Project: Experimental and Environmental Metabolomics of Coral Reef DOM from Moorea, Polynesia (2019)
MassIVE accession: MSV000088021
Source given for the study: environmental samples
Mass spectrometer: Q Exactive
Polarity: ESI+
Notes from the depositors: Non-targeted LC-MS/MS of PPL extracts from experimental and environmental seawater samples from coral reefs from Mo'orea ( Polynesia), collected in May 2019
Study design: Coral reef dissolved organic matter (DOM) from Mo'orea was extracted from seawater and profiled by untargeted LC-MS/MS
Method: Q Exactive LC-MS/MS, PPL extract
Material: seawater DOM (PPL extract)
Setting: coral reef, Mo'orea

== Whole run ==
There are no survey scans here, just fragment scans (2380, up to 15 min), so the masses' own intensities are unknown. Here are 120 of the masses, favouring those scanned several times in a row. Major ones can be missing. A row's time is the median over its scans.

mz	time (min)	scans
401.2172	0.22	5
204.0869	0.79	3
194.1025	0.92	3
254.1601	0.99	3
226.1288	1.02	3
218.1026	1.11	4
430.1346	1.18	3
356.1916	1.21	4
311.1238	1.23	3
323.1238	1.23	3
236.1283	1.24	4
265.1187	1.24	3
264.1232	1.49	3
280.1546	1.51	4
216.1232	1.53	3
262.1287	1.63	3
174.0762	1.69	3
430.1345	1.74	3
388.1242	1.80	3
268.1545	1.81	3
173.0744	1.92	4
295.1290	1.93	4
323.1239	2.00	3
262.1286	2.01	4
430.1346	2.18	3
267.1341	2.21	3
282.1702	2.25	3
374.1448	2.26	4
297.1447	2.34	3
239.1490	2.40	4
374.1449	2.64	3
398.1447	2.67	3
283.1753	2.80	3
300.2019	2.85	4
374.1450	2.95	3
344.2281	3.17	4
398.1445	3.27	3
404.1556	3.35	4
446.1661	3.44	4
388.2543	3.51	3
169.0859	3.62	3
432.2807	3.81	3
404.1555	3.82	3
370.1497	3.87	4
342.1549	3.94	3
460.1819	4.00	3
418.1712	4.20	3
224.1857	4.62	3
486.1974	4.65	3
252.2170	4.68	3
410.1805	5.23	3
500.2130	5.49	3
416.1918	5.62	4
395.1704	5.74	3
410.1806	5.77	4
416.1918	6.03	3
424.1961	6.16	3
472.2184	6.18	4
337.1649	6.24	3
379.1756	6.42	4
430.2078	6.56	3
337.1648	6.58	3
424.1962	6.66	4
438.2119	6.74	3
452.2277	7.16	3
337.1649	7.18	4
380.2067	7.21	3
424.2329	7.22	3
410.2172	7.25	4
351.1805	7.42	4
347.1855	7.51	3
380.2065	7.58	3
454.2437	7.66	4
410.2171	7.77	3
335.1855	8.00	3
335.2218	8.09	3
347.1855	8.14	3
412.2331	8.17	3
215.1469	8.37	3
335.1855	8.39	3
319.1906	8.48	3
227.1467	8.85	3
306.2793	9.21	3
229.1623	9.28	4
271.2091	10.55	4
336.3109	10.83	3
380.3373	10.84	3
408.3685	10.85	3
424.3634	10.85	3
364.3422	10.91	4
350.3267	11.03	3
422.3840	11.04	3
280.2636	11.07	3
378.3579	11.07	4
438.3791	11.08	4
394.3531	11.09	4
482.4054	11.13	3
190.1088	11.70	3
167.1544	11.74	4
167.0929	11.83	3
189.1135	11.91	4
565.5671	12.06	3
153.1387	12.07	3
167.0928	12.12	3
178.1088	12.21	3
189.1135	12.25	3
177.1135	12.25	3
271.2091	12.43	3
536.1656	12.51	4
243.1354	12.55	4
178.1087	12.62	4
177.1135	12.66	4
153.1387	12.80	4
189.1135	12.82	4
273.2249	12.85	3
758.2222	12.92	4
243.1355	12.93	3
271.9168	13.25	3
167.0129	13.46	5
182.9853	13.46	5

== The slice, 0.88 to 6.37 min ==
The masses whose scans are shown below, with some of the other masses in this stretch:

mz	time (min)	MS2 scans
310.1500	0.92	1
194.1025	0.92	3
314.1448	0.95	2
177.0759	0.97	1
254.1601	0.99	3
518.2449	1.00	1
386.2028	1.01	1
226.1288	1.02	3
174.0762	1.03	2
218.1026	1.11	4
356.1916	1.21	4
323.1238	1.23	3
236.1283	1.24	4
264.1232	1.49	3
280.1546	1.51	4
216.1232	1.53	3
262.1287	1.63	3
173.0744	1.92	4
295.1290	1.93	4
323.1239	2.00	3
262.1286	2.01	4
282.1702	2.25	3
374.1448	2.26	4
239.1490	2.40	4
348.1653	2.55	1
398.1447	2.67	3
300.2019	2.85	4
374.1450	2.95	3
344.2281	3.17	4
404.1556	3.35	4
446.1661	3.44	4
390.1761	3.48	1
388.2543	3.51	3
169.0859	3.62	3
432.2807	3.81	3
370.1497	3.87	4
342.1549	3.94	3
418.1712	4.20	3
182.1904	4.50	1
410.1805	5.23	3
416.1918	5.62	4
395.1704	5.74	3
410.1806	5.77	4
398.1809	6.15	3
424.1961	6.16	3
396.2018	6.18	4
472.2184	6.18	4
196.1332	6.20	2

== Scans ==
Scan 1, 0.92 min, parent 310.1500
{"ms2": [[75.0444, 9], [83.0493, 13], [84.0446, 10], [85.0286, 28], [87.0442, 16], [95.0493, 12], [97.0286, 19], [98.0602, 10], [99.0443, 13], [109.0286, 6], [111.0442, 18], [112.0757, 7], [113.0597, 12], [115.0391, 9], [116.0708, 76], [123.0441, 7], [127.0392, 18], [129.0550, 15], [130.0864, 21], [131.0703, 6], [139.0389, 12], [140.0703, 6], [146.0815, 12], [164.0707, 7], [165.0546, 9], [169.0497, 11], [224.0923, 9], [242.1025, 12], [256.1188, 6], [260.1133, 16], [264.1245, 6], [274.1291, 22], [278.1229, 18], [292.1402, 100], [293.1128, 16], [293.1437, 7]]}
Ion formula C12H24NO8+; adduct and structure open.
Fragment ions:
  292.1402: C12H22NO7+
  278.1229: C11H20NO7+
  274.1291: C12H20NO6+
  260.1133: C11H18NO6+
  256.1188: C12H18NO5+
  242.1025: C11H16NO5+
  224.0923: C11H14NO4+
  169.0497: C8H9O4+
  165.0546: C9H9O3+
  164.0707: C9H10NO2+
  146.0815: C6H12NO3+
  140.0703: C7H10NO2+
  139.0389: C7H7O3+
  131.0703: C6H11O3+
  130.0864: C6H12NO2+
  129.0550: C6H9O3+
  127.0392: C6H7O3+
  123.0441: C7H7O2+
  116.0708: C5H10NO2+
  115.0391: C5H7O3+
  113.0597: C6H9O2+
  112.0757: C6H10NO+
  111.0442: C6H7O2+
  109.0286: C6H5O2+
  99.0443: C5H7O2+
  98.0602: C5H8NO+
  97.0286: C5H5O2+
  95.0493: C6H7O+
  87.0442: C4H7O2+
  85.0286: C4H5O2+
  84.0446: C4H6NO+
  83.0493: C5H7O+
  75.0444: C3H7O2+

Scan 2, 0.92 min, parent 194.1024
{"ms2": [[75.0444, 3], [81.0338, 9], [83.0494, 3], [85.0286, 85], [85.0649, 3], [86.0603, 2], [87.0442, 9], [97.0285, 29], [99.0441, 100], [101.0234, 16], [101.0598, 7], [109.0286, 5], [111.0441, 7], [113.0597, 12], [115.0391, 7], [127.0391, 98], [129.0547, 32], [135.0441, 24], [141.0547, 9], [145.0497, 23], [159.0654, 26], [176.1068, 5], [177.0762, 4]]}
Likely formula C7H12O5 ([M+NH4]+, ion C7H16NO5+).
Fragment ions:
  159.0654: C7H11O4+
  145.0497: C6H9O4+
  141.0547: C7H9O3+
  129.0547: C6H9O3+
  127.0391: C6H7O3+
  115.0391: C5H7O3+
  113.0597: C6H9O2+
  111.0441: C6H7O2+
  109.0286: C6H5O2+
  101.0598: C5H9O2+
  101.0234: C4H5O3+
  99.0441: C5H7O2+
  97.0285: C5H5O2+
  87.0442: C4H7O2+
  85.0286: C4H5O2+
  81.0338: C5H5O+

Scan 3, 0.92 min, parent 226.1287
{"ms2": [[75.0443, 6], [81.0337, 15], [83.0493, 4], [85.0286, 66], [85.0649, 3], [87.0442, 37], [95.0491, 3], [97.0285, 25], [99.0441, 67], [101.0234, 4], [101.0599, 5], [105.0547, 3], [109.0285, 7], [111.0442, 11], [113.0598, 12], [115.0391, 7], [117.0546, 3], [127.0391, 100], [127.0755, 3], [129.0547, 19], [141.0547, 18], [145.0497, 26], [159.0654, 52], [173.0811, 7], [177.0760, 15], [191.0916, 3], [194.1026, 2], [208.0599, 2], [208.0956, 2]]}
Likely formula C8H16O6 ([M+NH4]+, ion C8H20NO6+). Class: Organooxygen compounds.
Fragment ions:
  177.0760: C7H13O5+
  173.0811: C8H13O4+
  159.0654: C7H11O4+
  145.0497: C6H9O4+
  141.0547: C7H9O3+
  129.0547: C6H9O3+
  127.0391: C6H7O3+
  115.0391: C5H7O3+
  113.0598: C6H9O2+
  111.0442: C6H7O2+
  109.0285: C6H5O2+
  101.0599: C5H9O2+
  101.0234: C4H5O3+
  99.0441: C5H7O2+
  97.0285: C5H5O2+
  87.0442: C4H7O2+
  85.0286: C4H5O2+
  81.0337: C5H5O+
  75.0443: C3H7O2+

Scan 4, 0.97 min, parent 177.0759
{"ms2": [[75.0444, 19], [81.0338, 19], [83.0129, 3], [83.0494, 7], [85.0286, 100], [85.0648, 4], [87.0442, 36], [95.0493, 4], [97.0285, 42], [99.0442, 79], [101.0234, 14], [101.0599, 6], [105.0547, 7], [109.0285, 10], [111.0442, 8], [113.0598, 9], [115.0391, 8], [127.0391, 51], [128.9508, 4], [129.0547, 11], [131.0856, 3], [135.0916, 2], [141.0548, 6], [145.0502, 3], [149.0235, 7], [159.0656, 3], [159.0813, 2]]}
Appears at about the same time as scan 2, and the two masses fit one molecule, C7H12O5, as [M+NH4]+ there and [M+H]+ here. That would make the ion C7H13O5+.
Fragment ions:
  141.0548: C7H9O3+
  129.0547: C6H9O3+
  127.0391: C6H7O3+
  115.0391: C5H7O3+
  113.0598: C6H9O2+
  111.0442: C6H7O2+
  109.0285: C6H5O2+
  105.0547: C4H9O3+
  101.0599: C5H9O2+
  101.0234: C4H5O3+
  99.0442: C5H7O2+
  97.0285: C5H5O2+
  87.0442: C4H7O2+
  85.0286: C4H5O2+
  83.0494: C5H7O+
  81.0338: C5H5O+
  75.0444: C3H7O2+

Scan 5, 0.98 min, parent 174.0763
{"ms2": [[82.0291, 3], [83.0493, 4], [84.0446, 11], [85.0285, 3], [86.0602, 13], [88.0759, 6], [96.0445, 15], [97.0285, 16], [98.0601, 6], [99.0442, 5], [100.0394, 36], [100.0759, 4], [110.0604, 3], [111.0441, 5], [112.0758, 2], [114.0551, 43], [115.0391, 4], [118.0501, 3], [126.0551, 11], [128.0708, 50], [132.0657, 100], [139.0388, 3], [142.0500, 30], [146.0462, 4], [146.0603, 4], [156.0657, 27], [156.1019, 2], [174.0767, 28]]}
Likely formula C7H11NO4 ([M+H]+, ion C7H12NO4+).
Fragment ions:
  174.0767: C7H12NO4+ (precursor)
  156.0657: C7H10NO3+
  142.0500: C6H8NO3+
  132.0657: C5H10NO3+
  128.0708: C6H10NO2+
  126.0551: C6H8NO2+
  115.0391: C5H7O3+
  114.0551: C5H8NO2+
  111.0441: C6H7O2+
  100.0394: C4H6NO2+
  99.0442: C5H7O2+
  98.0601: C5H8NO+
  97.0285: C5H5O2+
  96.0445: C5H6NO+
  88.0759: C4H10NO+
  86.0602: C4H8NO+
  84.0446: C4H6NO+
  83.0493: C5H7O+

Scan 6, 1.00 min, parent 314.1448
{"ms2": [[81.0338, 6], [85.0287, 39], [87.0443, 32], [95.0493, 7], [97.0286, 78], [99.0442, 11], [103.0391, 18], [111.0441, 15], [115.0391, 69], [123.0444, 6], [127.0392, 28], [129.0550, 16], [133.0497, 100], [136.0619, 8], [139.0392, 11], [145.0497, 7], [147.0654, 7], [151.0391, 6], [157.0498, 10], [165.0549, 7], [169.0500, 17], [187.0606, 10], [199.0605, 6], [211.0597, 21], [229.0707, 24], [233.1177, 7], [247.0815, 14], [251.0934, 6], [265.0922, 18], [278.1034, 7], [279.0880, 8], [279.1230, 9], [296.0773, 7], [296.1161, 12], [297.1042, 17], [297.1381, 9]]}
Likely formula C11H20O9 ([M+NH4]+, ion C11H24NO9+). Class: Organooxygen compounds.
Fragment ions:
  265.0922: C10H17O8+
  247.0815: C10H15O7+
  229.0707: C10H13O6+
  211.0597: C10H11O5+
  199.0605: C9H11O5+
  187.0606: C8H11O5+
  169.0500: C8H9O4+
  165.0549: C9H9O3+
  157.0498: C7H9O4+
  151.0391: C8H7O3+
  147.0654: C6H11O4+
  145.0497: C6H9O4+
  139.0392: C7H7O3+
  133.0497: C5H9O4+
  129.0550: C6H9O3+
  127.0392: C6H7O3+
  123.0444: C7H7O2+
  115.0391: C5H7O3+
  111.0441: C6H7O2+
  103.0391: C4H7O3+
  99.0442: C5H7O2+
  97.0286: C5H5O2+
  95.0493: C6H7O+
  87.0443: C4H7O2+
  85.0287: C4H5O2+
  81.0338: C5H5O+

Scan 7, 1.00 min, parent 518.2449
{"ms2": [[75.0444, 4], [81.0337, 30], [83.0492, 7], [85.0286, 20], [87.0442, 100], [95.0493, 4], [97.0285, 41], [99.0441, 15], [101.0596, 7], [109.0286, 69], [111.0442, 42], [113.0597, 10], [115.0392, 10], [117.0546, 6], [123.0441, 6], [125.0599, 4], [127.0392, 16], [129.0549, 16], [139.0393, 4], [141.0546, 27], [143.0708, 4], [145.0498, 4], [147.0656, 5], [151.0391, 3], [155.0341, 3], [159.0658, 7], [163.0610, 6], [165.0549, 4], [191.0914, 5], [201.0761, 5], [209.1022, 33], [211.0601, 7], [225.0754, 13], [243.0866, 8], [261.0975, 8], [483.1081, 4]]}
Likely formula C20H36O14 ([M+NH4]+, ion C20H40NO14+). Class: Organooxygen compounds.
Fragment ions:
  261.0975: C11H17O7+
  243.0866: C11H15O6+
  225.0754: C11H13O5+
  211.0601: C10H11O5+
  209.1022: C8H17O6+
  201.0761: C9H13O5+
  191.0914: C8H15O5+
  163.0610: C6H11O5+
  159.0658: C7H11O4+
  147.0656: C6H11O4+
  141.0546: C7H9O3+
  129.0549: C6H9O3+
  127.0392: C6H7O3+
  125.0599: C7H9O2+
  123.0441: C7H7O2+
  117.0546: C5H9O3+
  115.0392: C5H7O3+
  113.0597: C6H9O2+
  111.0442: C6H7O2+
  109.0286: C6H5O2+
  101.0596: C5H9O2+
  99.0441: C5H7O2+
  97.0285: C5H5O2+
  87.0442: C4H7O2+
  85.0286: C4H5O2+
  83.0492: C5H7O+
  81.0337: C5H5O+

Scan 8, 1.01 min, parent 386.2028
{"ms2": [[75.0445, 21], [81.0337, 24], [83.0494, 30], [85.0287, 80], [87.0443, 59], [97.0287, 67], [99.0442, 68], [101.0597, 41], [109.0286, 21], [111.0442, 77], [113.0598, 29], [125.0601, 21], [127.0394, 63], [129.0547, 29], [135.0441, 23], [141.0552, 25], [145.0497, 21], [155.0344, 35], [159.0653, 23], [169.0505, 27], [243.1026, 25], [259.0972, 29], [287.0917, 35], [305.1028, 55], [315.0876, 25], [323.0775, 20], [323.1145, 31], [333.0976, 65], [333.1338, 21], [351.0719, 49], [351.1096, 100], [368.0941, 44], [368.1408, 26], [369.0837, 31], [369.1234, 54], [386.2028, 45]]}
Low-mass fragments fit 159.0653 C7H11O4+, 155.0344 C7H7O4+, 145.0497 C6H9O4+, 141.0552 C7H9O3+, 129.0547 C6H9O3+, 127.0394 C6H7O3+, 125.0601 C7H9O2+, 113.0598 C6H9O2+, 111.0442 C6H7O2+, 109.0286 C6H5O2+, 101.0597 C5H9O2+, 99.0442 C5H7O2+, 97.0287 C5H5O2+, 87.0443 C4H7O2+, 85.0287 C4H5O2+, 83.0494 C5H7O+, 81.0337 C5H5O+, 75.0445 C3H7O2+.

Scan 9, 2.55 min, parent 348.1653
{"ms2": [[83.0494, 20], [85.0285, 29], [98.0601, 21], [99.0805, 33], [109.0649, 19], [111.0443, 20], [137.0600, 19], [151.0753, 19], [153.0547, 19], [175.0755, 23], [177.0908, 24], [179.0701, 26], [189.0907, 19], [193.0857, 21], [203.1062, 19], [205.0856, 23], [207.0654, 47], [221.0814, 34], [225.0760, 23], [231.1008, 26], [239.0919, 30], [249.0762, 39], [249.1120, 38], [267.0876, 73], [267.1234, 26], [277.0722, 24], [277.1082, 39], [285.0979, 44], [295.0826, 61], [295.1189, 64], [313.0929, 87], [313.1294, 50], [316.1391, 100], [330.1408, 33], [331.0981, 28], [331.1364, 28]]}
Ion formula C15H26NO8+; adduct and structure open.
Fragment ions:
  316.1391: C14H22NO7+
  313.1294: C15H21O7+
  285.0979: C13H17O7+
  277.1082: C15H17O5+
  267.1234: C14H19O5+
  249.1120: C14H17O4+
  249.0762: C13H13O5+
  239.0919: C12H15O5+
  221.0814: C12H13O4+
  205.0856: C12H13O3+
  203.1062: C13H15O2+
  189.0907: C12H13O2+
  179.0701: C10H11O3+
  177.0908: C11H13O2+
  175.0755: C11H11O2+
  153.0547: C8H9O3+
  151.0753: C9H11O2+
  137.0600: C8H9O2+
  111.0443: C6H7O2+
  109.0649: C7H9O+
  99.0805: C6H11O+
  85.0285: C4H5O2+
  83.0494: C5H7O+

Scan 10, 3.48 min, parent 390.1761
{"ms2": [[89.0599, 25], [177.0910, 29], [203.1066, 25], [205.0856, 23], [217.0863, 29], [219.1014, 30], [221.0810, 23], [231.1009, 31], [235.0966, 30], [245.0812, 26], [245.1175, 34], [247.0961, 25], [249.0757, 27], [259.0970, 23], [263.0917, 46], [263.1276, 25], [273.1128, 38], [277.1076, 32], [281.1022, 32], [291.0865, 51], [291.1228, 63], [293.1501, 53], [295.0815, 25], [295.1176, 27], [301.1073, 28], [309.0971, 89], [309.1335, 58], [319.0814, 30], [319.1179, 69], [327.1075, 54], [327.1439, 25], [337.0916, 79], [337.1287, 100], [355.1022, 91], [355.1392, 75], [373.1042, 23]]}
Likely formula C17H24O9 ([M+NH4]+, ion C17H28NO9+).
Fragment ions:
  355.1392: C17H23O8+
  337.1287: C17H21O7+
  327.1439: C16H23O7+
  327.1075: C15H19O8+
  319.1179: C17H19O6+
  309.1335: C16H21O6+
  309.0971: C15H17O7+
  301.1073: C17H17O5+
  295.1176: C15H19O6+
  295.0815: C14H15O7+
  291.1228: C16H19O5+
  291.0865: C15H15O6+
  281.1022: C14H17O6+
  277.1076: C15H17O5+
  273.1128: C16H17O4+
  263.1276: C15H19O4+
  263.0917: C14H15O5+
  259.0970: C15H15O4+
  247.0961: C14H15O4+
  245.1175: C15H17O3+
  245.0812: C14H13O4+
  231.1009: C14H15O3+
  205.0856: C12H13O3+
  203.1066: C13H15O2+
  177.0910: C11H13O2+
  89.0599: C4H9O2+

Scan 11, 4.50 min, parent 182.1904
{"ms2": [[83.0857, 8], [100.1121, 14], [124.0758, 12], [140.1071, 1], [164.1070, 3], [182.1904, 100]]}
Ion formula C12H24N+; adduct and structure open.
Fragment ions:
  182.1904: C12H24N+ (precursor)
  100.1121: C6H14N+
  83.0857: C6H11+

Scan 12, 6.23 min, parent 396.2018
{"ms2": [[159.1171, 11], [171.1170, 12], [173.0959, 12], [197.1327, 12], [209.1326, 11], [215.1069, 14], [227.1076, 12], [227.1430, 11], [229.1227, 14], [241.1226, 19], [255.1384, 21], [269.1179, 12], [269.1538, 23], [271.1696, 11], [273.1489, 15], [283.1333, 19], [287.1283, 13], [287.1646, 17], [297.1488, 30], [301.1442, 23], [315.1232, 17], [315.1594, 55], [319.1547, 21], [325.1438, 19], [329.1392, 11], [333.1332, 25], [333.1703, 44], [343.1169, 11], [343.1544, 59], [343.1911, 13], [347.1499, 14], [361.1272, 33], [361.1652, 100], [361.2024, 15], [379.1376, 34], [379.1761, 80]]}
Likely formula C20H26O7 ([M+NH4]+, ion C20H30NO7+).
Fragment ions:
  379.1761: C20H27O7+
  361.1652: C20H25O6+
  347.1499: C19H23O6+
  343.1544: C20H23O5+
  333.1703: C19H25O5+
  333.1332: C18H21O6+
  329.1392: C19H21O5+
  325.1438: C20H21O4+
  319.1547: C18H23O5+
  315.1594: C19H23O4+
  315.1232: C18H19O5+
  301.1442: C18H21O4+
  297.1488: C19H21O3+
  287.1646: C18H23O3+
  287.1283: C17H19O4+
  283.1333: C18H19O3+
  273.1489: C17H21O3+
  271.1696: C18H23O2+
  269.1538: C18H21O2+
  269.1179: C17H17O3+
  255.1384: C17H19O2+
  229.1227: C15H17O2+
  227.1430: C16H19O+
  215.1069: C14H15O2+
  209.1326: C16H17+
  197.1327: C15H17+
  173.0959: C12H13O+
  171.1170: C13H15+
  159.1171: C12H15+

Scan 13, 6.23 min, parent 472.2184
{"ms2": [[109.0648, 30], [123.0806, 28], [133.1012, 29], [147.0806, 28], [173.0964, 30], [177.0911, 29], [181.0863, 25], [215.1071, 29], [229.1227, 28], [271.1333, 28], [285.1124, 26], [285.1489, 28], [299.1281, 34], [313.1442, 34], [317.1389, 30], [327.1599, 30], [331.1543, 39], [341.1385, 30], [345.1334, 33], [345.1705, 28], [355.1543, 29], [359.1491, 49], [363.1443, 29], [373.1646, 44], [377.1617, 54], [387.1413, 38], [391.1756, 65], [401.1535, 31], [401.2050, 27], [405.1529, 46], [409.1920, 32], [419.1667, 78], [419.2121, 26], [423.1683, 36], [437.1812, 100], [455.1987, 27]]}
Ion formula C22H34NO10+; adduct and structure open.
Fragment ions:
  437.1812: C22H29O9+
  401.2050: C19H31NO8+•
  391.1756: C21H27O7+
  373.1646: C21H25O6+
  363.1443: C19H23O7+
  359.1491: C20H23O6+
  355.1543: C21H23O5+
  345.1705: C20H25O5+
  345.1334: C19H21O6+
  341.1385: C20H21O5+
  331.1543: C19H23O5+
  327.1599: C20H23O4+
  313.1442: C19H21O4+
  229.1227: C15H17O2+
  215.1071: C14H15O2+
  181.0863: C10H13O3+
  177.0911: C11H13O2+
  173.0964: C12H13O+
  147.0806: C10H11O+
  133.1012: C10H13+
  123.0806: C8H11O+
  109.0648: C7H9O+

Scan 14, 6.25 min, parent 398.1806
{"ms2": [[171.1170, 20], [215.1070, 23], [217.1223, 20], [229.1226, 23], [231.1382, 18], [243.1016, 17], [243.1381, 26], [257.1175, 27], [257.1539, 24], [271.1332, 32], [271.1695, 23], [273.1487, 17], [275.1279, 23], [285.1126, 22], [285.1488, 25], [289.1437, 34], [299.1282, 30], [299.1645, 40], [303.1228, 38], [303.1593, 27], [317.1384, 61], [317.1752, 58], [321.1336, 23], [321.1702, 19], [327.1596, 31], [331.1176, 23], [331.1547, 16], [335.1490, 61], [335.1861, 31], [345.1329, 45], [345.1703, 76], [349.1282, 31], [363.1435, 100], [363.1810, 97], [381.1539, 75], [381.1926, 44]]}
Likely formula C19H24O8 ([M+NH4]+, ion C19H28NO8+).
Fragment ions:
  381.1539: C19H25O8+
  363.1435: C19H23O7+
  349.1282: C18H21O7+
  345.1329: C19H21O6+
  335.1490: C18H23O6+
  331.1176: C18H19O6+
  321.1702: C18H25O5+
  321.1336: C17H21O6+
  317.1384: C18H21O5+
  303.1593: C18H23O4+
  303.1228: C17H19O5+
  299.1282: C18H19O4+
  289.1437: C17H21O4+
  285.1488: C18H21O3+
  285.1126: C17H17O4+
  275.1279: C16H19O4+
  273.1487: C17H21O3+
  271.1695: C18H23O2+
  271.1332: C17H19O3+
  257.1539: C17H21O2+
  257.1175: C16H17O3+
  243.1381: C16H19O2+
  231.1382: C15H19O2+
  229.1226: C15H17O2+
  217.1223: C14H17O2+
  215.1070: C14H15O2+
  171.1170: C13H15+

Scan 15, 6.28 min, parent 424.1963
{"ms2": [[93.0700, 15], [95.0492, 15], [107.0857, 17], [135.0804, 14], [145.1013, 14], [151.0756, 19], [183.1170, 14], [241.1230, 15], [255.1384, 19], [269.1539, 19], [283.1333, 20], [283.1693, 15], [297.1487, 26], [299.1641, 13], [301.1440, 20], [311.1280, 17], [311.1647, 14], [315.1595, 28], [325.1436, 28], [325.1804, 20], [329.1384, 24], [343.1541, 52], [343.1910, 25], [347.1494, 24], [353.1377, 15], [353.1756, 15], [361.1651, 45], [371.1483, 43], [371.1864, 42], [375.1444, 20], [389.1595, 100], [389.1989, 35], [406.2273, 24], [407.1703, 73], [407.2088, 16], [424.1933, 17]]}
Likely formula C21H26O8 ([M+NH4]+, ion C21H30NO8+).
Fragment ions:
  424.1933: C21H30NO8+ (precursor)
  407.1703: C21H27O8+
  389.1595: C21H25O7+
  375.1444: C20H23O7+
  371.1483: C21H23O6+
  361.1651: C20H25O6+
  353.1377: C21H21O5+
  347.1494: C19H23O6+
  343.1541: C20H23O5+
  329.1384: C19H21O5+
  325.1436: C20H21O4+
  315.1595: C19H23O4+
  311.1647: C20H23O3+
  311.1280: C19H19O4+
  301.1440: C18H21O4+
  299.1641: C19H23O3+
  297.1487: C19H21O3+
  283.1693: C19H23O2+
  283.1333: C18H19O3+
  269.1539: C18H21O2+
  255.1384: C17H19O2+
  241.1230: C16H17O2+
  183.1170: C14H15+
  151.0756: C9H11O2+
  145.1013: C11H13+
  135.0804: C9H11O+
  107.0857: C8H11+
  95.0492: C6H7O+
  93.0700: C7H9+

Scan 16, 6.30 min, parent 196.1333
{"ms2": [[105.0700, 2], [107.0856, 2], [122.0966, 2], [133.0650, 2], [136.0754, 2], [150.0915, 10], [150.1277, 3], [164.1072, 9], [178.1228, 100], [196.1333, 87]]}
Ion formula C11H18NO2+; adduct and structure open.
Fragment ions:
  196.1333: C11H18NO2+ (precursor)
  178.1228: C11H16NO+
  164.1072: C10H14NO+
  150.0915: C9H12NO+

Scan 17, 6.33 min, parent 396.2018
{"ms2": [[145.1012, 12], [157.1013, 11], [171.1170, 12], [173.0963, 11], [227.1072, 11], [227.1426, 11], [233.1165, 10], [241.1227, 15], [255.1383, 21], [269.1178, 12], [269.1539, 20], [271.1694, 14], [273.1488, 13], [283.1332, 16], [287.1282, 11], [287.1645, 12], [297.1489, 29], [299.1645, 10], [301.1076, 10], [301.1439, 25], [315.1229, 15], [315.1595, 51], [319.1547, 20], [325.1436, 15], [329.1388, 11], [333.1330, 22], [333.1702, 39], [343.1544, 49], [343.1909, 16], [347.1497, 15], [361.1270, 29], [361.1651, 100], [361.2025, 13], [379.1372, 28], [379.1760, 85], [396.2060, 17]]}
Likely formula C20H26O7 ([M+NH4]+, ion C20H30NO7+).
Fragment ions:
  396.2060: C20H30NO7+ (precursor)
  379.1760: C20H27O7+
  361.1651: C20H25O6+
  347.1497: C19H23O6+
  343.1544: C20H23O5+
  333.1702: C19H25O5+
  333.1330: C18H21O6+
  329.1388: C19H21O5+
  325.1436: C20H21O4+
  319.1547: C18H23O5+
  315.1595: C19H23O4+
  315.1229: C18H19O5+
  301.1439: C18H21O4+
  301.1076: C17H17O5+
  299.1645: C19H23O3+
  297.1489: C19H21O3+
  287.1645: C18H23O3+
  287.1282: C17H19O4+
  283.1332: C18H19O3+
  273.1488: C17H21O3+
  271.1694: C18H23O2+
  269.1539: C18H21O2+
  269.1178: C17H17O3+
  255.1383: C17H19O2+
  233.1165: C14H17O3+
  227.1426: C16H19O+
  173.0963: C12H13O+
  171.1170: C13H15+
  157.1013: C12H13+
  145.1012: C11H13+

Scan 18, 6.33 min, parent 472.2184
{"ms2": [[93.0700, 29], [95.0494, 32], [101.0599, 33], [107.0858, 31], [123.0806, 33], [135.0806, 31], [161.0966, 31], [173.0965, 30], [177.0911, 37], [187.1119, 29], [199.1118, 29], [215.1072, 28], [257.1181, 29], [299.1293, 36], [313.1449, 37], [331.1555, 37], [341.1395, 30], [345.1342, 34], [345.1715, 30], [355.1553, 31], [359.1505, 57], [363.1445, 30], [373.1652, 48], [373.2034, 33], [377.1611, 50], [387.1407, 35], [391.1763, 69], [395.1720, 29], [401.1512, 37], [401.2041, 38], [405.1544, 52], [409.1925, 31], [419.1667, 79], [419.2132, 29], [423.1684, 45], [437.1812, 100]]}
Ion formula C22H34NO10+; adduct and structure open.
Fragment ions:
  437.1812: C22H29O9+
  405.1544: C21H25O8+
  401.2041: C19H31NO8+•
  391.1763: C21H27O7+
  373.1652: C21H25O6+
  363.1445: C19H23O7+
  355.1553: C21H23O5+
  345.1342: C19H21O6+
  341.1395: C20H21O5+
  257.1181: C16H17O3+
  215.1072: C14H15O2+
  199.1118: C14H15O+
  187.1119: C13H15O+
  177.0911: C11H13O2+
  173.0965: C12H13O+
  161.0966: C11H13O+
  135.0806: C9H11O+
  123.0806: C8H11O+
  107.0858: C8H11+
  101.0599: C5H9O2+
  95.0494: C6H7O+
  93.0700: C7H9+

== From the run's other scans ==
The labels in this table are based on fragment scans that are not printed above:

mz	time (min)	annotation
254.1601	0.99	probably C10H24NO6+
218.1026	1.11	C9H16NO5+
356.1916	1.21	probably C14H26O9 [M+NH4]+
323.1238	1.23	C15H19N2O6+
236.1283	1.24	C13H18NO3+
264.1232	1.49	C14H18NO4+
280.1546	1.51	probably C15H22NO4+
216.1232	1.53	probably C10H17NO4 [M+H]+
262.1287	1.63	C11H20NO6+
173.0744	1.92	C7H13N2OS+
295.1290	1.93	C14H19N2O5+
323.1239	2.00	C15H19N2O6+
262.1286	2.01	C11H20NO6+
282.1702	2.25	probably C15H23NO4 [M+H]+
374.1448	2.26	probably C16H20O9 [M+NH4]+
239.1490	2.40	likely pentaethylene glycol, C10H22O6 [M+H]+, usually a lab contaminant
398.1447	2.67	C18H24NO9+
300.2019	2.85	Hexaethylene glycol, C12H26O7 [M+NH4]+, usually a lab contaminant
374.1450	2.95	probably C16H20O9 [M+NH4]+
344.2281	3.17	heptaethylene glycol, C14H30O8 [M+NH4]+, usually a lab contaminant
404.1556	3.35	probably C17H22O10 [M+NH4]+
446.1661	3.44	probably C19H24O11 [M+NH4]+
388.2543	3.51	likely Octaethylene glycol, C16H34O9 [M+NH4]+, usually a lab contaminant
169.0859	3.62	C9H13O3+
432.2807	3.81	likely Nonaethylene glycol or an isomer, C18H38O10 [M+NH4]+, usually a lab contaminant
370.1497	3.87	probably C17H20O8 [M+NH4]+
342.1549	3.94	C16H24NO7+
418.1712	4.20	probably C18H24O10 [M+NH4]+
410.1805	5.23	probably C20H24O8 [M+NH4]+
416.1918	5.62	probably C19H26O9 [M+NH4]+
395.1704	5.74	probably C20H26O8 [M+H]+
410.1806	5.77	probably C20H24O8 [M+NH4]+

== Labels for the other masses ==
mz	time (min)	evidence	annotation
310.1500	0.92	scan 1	C12H24NO8+
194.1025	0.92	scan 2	probably C7H12O5 [M+NH4]+
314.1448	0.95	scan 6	probably C11H20O9 [M+NH4]+
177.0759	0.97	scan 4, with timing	probably [M+H]+ of the molecule that gives 194.1025 (C7H12O5)
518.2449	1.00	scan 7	probably C20H36O14 [M+NH4]+
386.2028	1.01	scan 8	unknown
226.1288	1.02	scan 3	probably C8H16O6 [M+NH4]+
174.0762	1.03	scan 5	probably C7H11NO4 [M+H]+
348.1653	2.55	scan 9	C15H26NO8+
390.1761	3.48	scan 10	probably C17H24O9 [M+NH4]+
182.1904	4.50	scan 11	C12H24N+
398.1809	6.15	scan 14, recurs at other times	probably C19H24O8 [M+NH4]+ (perhaps background, or a peak's tail)
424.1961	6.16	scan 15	probably C21H26O8 [M+NH4]+
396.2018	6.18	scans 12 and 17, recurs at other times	probably C20H26O7 [M+NH4]+ (perhaps background, or a peak's tail)
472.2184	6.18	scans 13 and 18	C22H34NO10+
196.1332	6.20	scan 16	C11H18NO2+

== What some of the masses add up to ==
- At 0.92 min, 2 masses probably come from one molecule, C7H12O5: 194.1025 [M+NH4]+ and 177.0759 [M+H]+.